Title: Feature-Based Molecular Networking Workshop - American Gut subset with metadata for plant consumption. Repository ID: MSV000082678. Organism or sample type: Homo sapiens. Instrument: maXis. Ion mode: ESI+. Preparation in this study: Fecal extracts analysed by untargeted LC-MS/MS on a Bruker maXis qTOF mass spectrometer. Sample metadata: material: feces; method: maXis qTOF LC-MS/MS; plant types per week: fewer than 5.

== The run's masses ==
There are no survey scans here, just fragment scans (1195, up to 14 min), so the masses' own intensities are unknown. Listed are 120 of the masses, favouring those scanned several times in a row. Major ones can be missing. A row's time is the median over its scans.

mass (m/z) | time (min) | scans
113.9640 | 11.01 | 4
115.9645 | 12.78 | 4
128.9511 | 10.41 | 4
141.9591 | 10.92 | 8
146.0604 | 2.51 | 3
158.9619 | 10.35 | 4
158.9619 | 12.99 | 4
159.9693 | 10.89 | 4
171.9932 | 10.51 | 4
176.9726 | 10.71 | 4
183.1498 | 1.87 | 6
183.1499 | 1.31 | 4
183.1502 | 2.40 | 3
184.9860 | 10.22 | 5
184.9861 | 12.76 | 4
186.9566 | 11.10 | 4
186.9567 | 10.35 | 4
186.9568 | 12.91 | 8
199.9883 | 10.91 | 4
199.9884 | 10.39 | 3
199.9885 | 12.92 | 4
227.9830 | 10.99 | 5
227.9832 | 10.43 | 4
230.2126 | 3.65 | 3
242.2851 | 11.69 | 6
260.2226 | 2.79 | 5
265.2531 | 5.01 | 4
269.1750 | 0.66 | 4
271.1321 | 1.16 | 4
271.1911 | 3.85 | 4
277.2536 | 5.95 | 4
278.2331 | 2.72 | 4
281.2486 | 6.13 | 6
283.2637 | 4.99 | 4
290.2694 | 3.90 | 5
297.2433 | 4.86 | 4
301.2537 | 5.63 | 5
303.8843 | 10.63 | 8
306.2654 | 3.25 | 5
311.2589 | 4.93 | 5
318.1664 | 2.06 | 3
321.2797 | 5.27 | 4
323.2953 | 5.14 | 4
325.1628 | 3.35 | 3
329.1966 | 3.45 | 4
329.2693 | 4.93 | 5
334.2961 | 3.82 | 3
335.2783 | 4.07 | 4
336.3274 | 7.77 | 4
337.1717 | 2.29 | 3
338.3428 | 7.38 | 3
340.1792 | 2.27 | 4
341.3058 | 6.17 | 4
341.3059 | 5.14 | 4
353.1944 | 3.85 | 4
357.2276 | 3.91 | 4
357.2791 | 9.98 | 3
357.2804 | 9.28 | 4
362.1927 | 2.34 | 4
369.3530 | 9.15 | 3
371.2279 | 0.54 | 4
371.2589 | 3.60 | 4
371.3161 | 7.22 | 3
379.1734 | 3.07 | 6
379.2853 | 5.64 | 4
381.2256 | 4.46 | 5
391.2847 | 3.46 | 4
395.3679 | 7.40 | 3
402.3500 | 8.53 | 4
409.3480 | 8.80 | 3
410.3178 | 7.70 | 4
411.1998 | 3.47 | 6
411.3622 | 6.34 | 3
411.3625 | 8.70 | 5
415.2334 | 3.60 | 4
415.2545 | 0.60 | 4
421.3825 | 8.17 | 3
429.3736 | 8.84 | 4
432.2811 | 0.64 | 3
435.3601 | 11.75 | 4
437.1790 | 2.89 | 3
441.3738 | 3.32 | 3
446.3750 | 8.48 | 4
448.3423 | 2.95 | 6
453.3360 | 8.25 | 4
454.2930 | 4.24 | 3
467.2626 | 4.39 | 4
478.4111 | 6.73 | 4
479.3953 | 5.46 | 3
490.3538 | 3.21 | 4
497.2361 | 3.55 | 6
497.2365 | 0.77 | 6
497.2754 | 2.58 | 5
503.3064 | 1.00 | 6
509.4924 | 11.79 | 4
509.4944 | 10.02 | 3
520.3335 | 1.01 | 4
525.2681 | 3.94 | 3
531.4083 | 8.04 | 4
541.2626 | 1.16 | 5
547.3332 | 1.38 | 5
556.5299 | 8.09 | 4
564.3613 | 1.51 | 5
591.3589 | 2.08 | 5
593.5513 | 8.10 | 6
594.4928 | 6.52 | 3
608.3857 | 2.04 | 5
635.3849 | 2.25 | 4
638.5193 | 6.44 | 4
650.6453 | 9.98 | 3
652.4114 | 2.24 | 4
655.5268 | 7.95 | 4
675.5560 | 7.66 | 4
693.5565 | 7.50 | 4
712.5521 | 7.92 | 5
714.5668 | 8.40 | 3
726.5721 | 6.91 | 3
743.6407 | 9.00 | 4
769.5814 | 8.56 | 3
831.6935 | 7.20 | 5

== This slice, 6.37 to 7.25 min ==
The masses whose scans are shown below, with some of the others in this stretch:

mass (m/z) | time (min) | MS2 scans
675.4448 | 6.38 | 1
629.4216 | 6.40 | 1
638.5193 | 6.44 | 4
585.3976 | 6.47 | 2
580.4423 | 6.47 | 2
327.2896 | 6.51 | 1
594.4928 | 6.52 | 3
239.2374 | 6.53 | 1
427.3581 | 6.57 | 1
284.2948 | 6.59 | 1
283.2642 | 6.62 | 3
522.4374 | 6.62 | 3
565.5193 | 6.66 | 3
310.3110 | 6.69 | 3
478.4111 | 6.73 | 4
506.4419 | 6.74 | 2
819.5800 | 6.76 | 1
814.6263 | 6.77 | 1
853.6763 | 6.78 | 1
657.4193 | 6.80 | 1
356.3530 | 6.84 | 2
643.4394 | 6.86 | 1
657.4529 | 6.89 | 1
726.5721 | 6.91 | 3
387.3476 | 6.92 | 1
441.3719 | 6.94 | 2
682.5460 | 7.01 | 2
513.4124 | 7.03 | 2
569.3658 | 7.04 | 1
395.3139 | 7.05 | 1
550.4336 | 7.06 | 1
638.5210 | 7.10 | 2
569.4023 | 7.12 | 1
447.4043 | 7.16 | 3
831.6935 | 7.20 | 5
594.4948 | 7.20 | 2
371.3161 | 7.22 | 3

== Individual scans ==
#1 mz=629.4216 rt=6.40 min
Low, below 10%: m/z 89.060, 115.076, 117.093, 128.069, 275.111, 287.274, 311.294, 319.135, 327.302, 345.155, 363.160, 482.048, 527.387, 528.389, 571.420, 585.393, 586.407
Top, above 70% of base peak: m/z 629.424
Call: Tentatively CCCCCCCCCCCCCCCCCC(=O)OCCOCCOCCOCCOCCOCCOCC(=O)O or a related isomer (C32H62O10, [M+Na]+). A better scan would help confirm this. Confidence 0.51.
Assigned peaks: 629.424 = C32H62NaO10+ (precursor) | 311.294 = C20H39O2+ | 287.274 = C21H35+ | 275.111 = C10H20NaO7+ | 115.076 = C6H11O2+ | 89.060 = C4H9O2+

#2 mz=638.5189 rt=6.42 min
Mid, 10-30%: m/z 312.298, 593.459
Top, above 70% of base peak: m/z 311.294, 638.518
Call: Likely CCCCCCCCCCCCCCCCCC(=O)OCCOCCOCCOCCOCCOCCOCCOCC or a close isomer (C34H68O9, [M+NH4]+). Confidence 0.74.
Assigned peaks: 638.518 = C34H72NO9+ (precursor) | 593.459 = C32H65O9+ loss of C2H7N | 311.294 = C20H39O2+

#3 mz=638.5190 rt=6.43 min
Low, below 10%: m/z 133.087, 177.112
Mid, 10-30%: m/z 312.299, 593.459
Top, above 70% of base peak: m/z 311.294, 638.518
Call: Likely CCCCCCCCCCCCCCCCCC(=O)OCCOCCOCCOCCOCCOCCOCCOCC or a close isomer (C34H68O9, [M+NH4]+). Confidence 0.74.
Assigned peaks: 638.518 = C34H72NO9+ (precursor) | 593.459 = C32H65O9+ loss of C2H7N | 311.294 = C20H39O2+

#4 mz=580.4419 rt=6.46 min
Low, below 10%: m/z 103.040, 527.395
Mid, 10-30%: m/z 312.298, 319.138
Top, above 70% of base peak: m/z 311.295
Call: Tentatively CCCCCCCCCCCCCCCCCC(=O)OCCOCCOCCOCCOCCOCC(=O)O or a related isomer (C30H58O9, [M+NH4]+). Confidence 0.66.
Assigned peaks: 527.395 = C30H55O7+ loss of 2 H2O + NH3 | 319.138 = C14H23O8+ | 311.295 = C20H39O2+ | 103.040 = C4H7O3+

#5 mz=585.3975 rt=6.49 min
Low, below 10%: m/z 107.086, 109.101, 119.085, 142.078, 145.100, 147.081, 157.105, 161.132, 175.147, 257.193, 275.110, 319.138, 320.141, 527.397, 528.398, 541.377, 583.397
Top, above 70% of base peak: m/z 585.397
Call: Elutes with scan 4, and the two masses fit one molecule, C30H58O9, as [M+NH4]+ there and [M+Na]+ here. Tentatively CCCCCCCCCCCCCCCCCC(=O)OCCOCCOCCOCCOCCOCC(=O)O or a related isomer (C30H58O9, [M+Na]+). A better scan would help confirm this. Confidence 0.56.
Assigned peaks: 585.397 = C30H58NaO9+ (precursor) | 527.397 = C30H55O7+ | 275.110 = C10H20NaO7+ | 161.132 = C12H17+ | 147.081 = C10H11O+ | 142.078 = C11H10+• | 119.085 = C9H11+ | 109.101 = C8H13+ | 107.086 = C8H11+

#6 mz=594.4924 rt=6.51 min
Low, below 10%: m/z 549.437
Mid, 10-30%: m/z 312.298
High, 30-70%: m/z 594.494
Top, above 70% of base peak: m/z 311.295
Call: Tentatively CCCCCCCCCCCCCCCCCC(=O)OCCOCCOCCOCCOCCOCCOCC or a related isomer (C32H64O8, [M+NH4]+). Confidence 0.62.
Assigned peaks: 594.494 = C32H68NO8+ (precursor) | 549.437 = C30H61O8+ loss of C2H7N | 311.295 = C20H39O2+

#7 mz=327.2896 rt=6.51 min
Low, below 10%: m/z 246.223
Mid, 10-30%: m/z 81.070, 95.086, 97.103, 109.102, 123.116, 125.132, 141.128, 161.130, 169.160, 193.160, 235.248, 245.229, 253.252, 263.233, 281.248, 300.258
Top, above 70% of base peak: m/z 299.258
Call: Likely formula C20H38O3 ([M+H]+, ion C20H39O3+). Confidence 0.93.
Possible structures for C20H38O3 [M+H]+ (probability): ethyl 10-oxooctadecanoate, CCCCCCCCC(=O)CCCCCCCCC(=O)OCC (0.25) | none of these (0.75)
Assigned peaks: 299.258 = C18H35O3+ loss of C2H4 | 281.248 = C18H33O2+ loss of C2H6O | 253.252 = C17H33O+ loss of C3H6O2 | 245.229 = C18H29+ | 169.160 = C11H21O+ loss of C9H18O2 | 141.128 = C9H17O+ loss of C11H22O2 | 125.132 = C9H17+ | 109.102 = C8H13+ | 95.086 = C7H11+ | 81.070 = C6H9+

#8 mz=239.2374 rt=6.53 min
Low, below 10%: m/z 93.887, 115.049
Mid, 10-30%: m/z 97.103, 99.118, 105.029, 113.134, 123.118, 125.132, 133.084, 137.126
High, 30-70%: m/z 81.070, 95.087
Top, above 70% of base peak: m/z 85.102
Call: Ion formula C16H31O+; adduct and structure open. Confidence 1.00. Class: Fatty Acyls.
Possible structures for C16H32O2 [M+H-H2O]+ (probability): Palmitic acid, CCCCCCCCCCCCCCCC(=O)O (0.50) | 2,3-dimethyltetradecanoic acid, CCCCCCCCCCCC(C)C(C)C(=O)O (0.06) | none of these (0.44)
Assigned peaks: 125.132 = C9H17+ loss of C7H14O | 123.118 = C9H15+ loss of C7H16O | 113.134 = C8H17+ loss of C8H14O | 99.118 = C7H15+ loss of C9H16O | 85.102 = C6H13+ loss of C10H18O | 81.070 = C6H9+ loss of C10H22O

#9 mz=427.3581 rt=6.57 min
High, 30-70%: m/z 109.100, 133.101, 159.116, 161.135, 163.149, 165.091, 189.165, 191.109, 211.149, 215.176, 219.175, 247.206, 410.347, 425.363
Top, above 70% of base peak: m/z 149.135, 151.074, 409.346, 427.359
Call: Ion formula C29H47O2+; adduct and structure open. Confidence 0.95.
Possible structures for C29H46O2 [M+H]+ (probability): CC1(C)CCC2(C=O)CCC3C(=CCC4C3(C)CCC3C(C)(C)C(O)CCC34C)C2C1 (0.07) | CC1(C)CCC23CCC4(C)C(CCC5C6(C)CCC(=O)C(C)(C)C6CCC54C)C2C1O3 (0.04) | none of these (0.89)
Assigned peaks: 427.359 = C29H47O2+ (precursor) | 409.346 = C29H45O+ loss of H2O | 247.206 = C17H27O+ loss of C12H20O | 219.175 = C15H23O+ | 211.149 = C16H19+ | 189.165 = C14H21+ | 165.091 = C10H13O2+ | 163.149 = C12H19+ | 159.116 = C12H15+ | 133.101 = C10H13+ | 109.100 = C8H13+

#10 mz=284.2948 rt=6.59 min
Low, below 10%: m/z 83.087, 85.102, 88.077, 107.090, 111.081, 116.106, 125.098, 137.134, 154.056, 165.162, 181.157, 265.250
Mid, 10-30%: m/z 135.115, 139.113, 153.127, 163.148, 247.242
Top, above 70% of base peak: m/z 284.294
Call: Tentative composition C18H38NO+.

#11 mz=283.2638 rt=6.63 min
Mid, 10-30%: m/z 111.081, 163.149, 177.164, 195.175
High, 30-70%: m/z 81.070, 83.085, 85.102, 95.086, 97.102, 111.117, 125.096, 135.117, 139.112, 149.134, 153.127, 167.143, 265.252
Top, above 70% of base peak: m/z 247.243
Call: Ion formula C18H35O2+; adduct and structure open. May be an in-source fragment. Confidence 1.00.
Assigned peaks: 265.252 = C18H33O+ loss of H2O | 247.243 = C18H31+ loss of 2 H2O | 195.175 = C13H23O+ loss of C5H12O | 167.143 = C11H19O+ loss of C7H16O | 153.127 = C10H17O+ loss of C8H18O | 149.134 = C11H17+ | 139.112 = C9H15O+ loss of C9H20O | 135.117 = C10H15+ | 125.096 = C8H13O+ loss of C10H22O | 111.117 = C8H15+ loss of C10H20O2 | 111.081 = C7H11O+ loss of C11H24O | 97.102 = C7H13+ loss of C11H22O2 | 95.086 = C7H11+ loss of C11H24O2 | 85.102 = C6H13+ loss of C12H22O2 | 83.085 = C6H11+ | 81.070 = C6H9+

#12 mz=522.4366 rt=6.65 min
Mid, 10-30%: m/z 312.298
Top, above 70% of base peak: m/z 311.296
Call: Ion formula C28H60NO7+; adduct and structure open. Much of the strong signal is not assigned to this ion.

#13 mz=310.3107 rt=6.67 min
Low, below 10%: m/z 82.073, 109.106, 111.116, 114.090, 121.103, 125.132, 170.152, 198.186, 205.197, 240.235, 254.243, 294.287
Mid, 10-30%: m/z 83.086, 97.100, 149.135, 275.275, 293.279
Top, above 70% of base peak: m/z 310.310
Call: Ion formula C20H40NO+; adduct and structure open.

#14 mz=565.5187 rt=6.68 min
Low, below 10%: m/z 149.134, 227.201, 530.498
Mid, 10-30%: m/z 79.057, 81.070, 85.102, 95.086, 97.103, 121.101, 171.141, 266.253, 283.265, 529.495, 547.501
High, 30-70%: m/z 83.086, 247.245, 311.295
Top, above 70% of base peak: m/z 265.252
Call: Ion formula C36H69O4+; adduct and structure open. Confidence 1.00.
Assigned peaks: 311.295 = C20H39O2+ | 283.265 = C18H35O2+ | 265.252 = C18H33O+ | 227.201 = C14H27O2+ | 149.134 = C11H17+ | 121.101 = C9H13+ | 95.086 = C7H11+ | 85.102 = C6H13+ | 83.086 = C6H11+ | 81.070 = C6H9+

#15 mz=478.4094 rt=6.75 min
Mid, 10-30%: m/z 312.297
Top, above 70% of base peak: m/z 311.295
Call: Ion formula C26H56NO6+; adduct and structure open. Much of the strong signal is not assigned to this ion.

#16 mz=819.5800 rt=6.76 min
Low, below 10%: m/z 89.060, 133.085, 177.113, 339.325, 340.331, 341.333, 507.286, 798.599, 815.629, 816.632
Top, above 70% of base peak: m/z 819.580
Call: Tentative composition C42H84NaO13+. This ion alone may not settle the call.

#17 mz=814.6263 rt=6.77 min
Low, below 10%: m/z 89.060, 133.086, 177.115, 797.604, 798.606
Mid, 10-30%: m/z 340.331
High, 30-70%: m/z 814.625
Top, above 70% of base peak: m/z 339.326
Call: Likely formula C42H84O13 ([M+NH4]+, ion C42H88NO13+). Confidence 0.83.
Possible structures for C42H84O13 [M+NH4]+ (probability): CCCCCCCCCCCCCCCCCCCC(=O)OCCOCCOCCOCCOCCOCCOCCOCCOCCOCCOCCO (in silico) (0.19) | none of these (0.81)
Assigned peaks: 814.625 = C42H88NO13+ (precursor) | 797.604 = C42H85O13+ loss of NH3 | 339.326 = C22H43O2+ | 133.086 = C6H13O3+ | 89.060 = C4H9O2+

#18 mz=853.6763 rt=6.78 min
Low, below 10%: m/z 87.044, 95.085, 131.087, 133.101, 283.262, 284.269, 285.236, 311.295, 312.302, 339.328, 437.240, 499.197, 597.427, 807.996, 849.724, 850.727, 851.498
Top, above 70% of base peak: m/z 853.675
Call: Small ions: 131.087 C10H11+, 87.044 C4H7O2+.

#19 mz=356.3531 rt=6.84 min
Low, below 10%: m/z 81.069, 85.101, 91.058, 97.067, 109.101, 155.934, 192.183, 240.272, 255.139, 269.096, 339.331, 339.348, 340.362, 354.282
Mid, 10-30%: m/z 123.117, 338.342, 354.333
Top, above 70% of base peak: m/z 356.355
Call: Ion formula C22H46NO2+; adduct and structure open.

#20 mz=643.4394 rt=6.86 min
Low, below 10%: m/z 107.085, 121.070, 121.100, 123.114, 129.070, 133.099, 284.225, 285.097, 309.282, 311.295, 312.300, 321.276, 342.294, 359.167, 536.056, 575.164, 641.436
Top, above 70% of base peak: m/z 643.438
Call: Small ions: 129.070 C10H9+.

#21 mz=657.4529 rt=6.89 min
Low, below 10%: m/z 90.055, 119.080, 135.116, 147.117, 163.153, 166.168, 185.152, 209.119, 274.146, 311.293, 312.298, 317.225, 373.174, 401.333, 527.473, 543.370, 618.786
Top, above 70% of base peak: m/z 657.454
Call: Small ions: 147.117 C11H15+, 90.055 C3H8NO2+.

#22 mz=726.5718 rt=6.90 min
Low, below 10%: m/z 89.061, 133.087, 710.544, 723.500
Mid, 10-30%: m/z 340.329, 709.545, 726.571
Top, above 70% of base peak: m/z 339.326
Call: Likely formula C38H76O11 ([M+NH4]+, ion C38H80NO11+). Confidence 0.77.
Possible structures for C38H76O11 [M+NH4]+ (probability): CCCCCCCCC=CCCCCCCCCOCCOCCOCCOCCOCCOCCOCCOCCOCCOCCO (0.23) | CCCCCCCCCCCCCCCCCCCC(=O)OCCOCCOCCOCCOCCOCCOCCOCCOCCO (in silico) (0.11) | none of these (0.66)
Assigned peaks: 726.571 = C38H80NO11+ (precursor) | 710.544 = C37H76NO11+ loss of CH4 | 709.545 = C38H77O11+ loss of NH3 | 339.326 = C22H43O2+

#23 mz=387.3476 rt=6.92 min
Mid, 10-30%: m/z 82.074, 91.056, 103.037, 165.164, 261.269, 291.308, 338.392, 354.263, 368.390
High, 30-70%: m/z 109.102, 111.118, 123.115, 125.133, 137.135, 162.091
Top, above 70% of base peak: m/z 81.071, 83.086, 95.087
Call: Ion formula C23H47O4+; adduct and structure open.

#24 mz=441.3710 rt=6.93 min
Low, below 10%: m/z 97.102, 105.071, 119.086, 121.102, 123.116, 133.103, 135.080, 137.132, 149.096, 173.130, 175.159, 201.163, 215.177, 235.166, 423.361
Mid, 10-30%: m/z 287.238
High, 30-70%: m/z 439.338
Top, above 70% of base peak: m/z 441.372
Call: Tentative composition C30H49O2+. A better scan would help confirm this. Confidence 0.75.
Assigned peaks: 441.372 = C30H49O2+ (precursor) | 423.361 = C30H47O+ loss of H2O | 287.238 = C20H31O+ loss of C10H18O | 201.163 = C15H21+ | 149.096 = C10H13O+ | 137.132 = C10H17+ | 135.080 = C9H11O+ | 133.103 = C10H13+ | 123.116 = C9H15+ | 121.102 = C9H13+ | 119.086 = C9H11+ | 105.071 = C8H9+ | 97.102 = C7H13+

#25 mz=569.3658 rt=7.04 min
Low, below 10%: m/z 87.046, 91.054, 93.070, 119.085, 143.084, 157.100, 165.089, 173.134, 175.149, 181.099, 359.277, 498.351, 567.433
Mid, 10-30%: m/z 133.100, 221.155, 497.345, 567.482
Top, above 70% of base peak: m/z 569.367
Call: Small ions: 173.134 C13H17+, 93.070 C7H9+, 91.054 C7H7+. Possible markers: 91.054 (benzyl or tropylium).

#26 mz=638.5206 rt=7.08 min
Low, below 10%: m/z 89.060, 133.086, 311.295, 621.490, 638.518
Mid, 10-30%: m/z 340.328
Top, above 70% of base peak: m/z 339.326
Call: Likely formula C34H68O9 ([M+NH4]+, ion C34H72NO9+). Confidence 0.95.
Possible structures for C34H68O9 [M+NH4]+ (probability): CCCCCCCCCCCCCCCCCCCC(=O)OCCOCCOCCOCCOCCOCCOCCO (in silico) (0.18) | CCCCCCCCC=CCCCCCCCCOCCOCCOCCOCCOCCOCCOCCOCCO (0.07) | none of these (0.75)
Assigned peaks: 638.518 = C34H72NO9+ (precursor) | 339.326 = C22H43O2+ | 311.295 = C20H39O2+

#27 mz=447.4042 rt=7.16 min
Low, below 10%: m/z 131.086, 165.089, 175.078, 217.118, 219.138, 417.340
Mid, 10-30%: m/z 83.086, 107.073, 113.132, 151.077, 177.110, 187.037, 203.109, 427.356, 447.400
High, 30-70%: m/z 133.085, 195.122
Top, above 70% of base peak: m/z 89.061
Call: Small ions: 131.086 C10H11+, 113.132 C8H17+, 89.061 C4H9O2+, 83.086 C6H11+. Possible markers: 89.061 (polyethylene glycol unit).

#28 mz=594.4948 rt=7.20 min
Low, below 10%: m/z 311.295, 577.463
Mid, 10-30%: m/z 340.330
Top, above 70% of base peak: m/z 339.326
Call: Likely formula C32H64O8 ([M+NH4]+, ion C32H68NO8+). Much of the strong signal is not assigned to this ion.

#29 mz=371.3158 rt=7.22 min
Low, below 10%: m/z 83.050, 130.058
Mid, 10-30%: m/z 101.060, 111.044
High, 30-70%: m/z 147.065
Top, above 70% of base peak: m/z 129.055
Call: C22H42O4, seen as [M+H]+. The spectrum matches Di(2-ethylhexyl) adipate, CCCCC(CC)COC(=O)CCCCC(=O)OCC(CC)CCCC (MSI level 2).
Assigned peaks: 147.065 = C6H11O4+ | 129.055 = C6H9O3+ | 111.044 = C6H7O2+ | 101.060 = C5H9O2+

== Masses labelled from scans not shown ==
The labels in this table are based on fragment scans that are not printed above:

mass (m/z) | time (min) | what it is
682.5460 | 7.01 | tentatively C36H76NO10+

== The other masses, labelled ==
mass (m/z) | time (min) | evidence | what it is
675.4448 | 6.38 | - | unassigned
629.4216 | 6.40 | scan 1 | tentatively CCCCCCCCCCCCCCCCCC(=O)OCCOCCOCCOCCOCCOCCOCC(=O)O or an isomer, C32H62O10 [M+Na]+, usually a lab contaminant
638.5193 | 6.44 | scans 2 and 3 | likely CCCCCCCCCCCCCCCCCC(=O)OCCOCCOCCOCCOCCOCCOCCOCC or an isomer, C34H68O9 [M+NH4]+, usually a lab contaminant
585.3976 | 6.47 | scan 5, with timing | probably [M+Na]+ of the molecule that gives 580.4423 (C30H58O9), usually a lab contaminant
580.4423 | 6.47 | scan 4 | tentatively CCCCCCCCCCCCCCCCCC(=O)OCCOCCOCCOCCOCCOCC(=O)O or an isomer, C30H58O9 [M+NH4]+, usually a lab contaminant
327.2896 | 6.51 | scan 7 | probably C20H38O3 [M+H]+
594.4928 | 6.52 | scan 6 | tentatively CCCCCCCCCCCCCCCCCC(=O)OCCOCCOCCOCCOCCOCCOCC or an isomer, C32H64O8 [M+NH4]+, usually a lab contaminant
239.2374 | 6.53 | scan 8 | C16H31O+
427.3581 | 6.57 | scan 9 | C29H47O2+
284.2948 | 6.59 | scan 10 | tentatively C18H38NO+
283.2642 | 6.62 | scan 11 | C18H35O2+
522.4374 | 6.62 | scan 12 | probably C28H60NO7+ (the spectrum may be mixed)
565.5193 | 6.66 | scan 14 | C36H69O4+
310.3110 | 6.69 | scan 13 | probably C20H40NO+
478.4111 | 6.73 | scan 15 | probably C26H56NO6+ (the spectrum may be mixed)
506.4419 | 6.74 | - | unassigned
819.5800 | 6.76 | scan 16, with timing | probably [M+Na]+ of the molecule that gives 814.6263 (C42H84O13)
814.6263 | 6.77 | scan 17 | probably C42H84O13 [M+NH4]+
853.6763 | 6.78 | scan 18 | unassigned
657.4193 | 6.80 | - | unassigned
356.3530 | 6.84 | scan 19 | probably C22H46NO2+
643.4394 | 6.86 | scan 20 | unassigned
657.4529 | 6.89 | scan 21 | unassigned
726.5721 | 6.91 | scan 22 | probably C38H76O11 [M+NH4]+
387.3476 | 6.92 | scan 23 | probably C23H47O4+
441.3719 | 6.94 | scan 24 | tentatively C30H49O2+
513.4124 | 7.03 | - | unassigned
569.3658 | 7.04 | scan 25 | unassigned
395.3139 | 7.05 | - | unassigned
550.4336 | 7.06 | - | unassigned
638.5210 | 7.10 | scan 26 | probably C34H68O9 [M+NH4]+
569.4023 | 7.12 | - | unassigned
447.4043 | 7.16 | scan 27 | unassigned
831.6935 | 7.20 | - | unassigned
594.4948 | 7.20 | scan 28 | probably C32H64O8 [M+NH4]+ (the spectrum may be mixed)
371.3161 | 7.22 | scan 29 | putatively Di(2-ethylhexyl) adipate, C22H42O4 [M+H]+, usually a lab contaminant

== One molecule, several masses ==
- At 6.47 min, 2 masses probably come from one molecule, tentatively CCCCCCCCCCCCCCCCCC(=O)OCCOCCOCCOCCOCCOCC(=O)O or an isomer (C30H58O9), usually a lab contaminant: 580.4423 [M+NH4]+ and 585.3976 [M+Na]+.
- At 6.77 min, 2 masses probably come from one molecule, C42H84O13: 814.6263 [M+NH4]+ and 819.5800 [M+Na]+.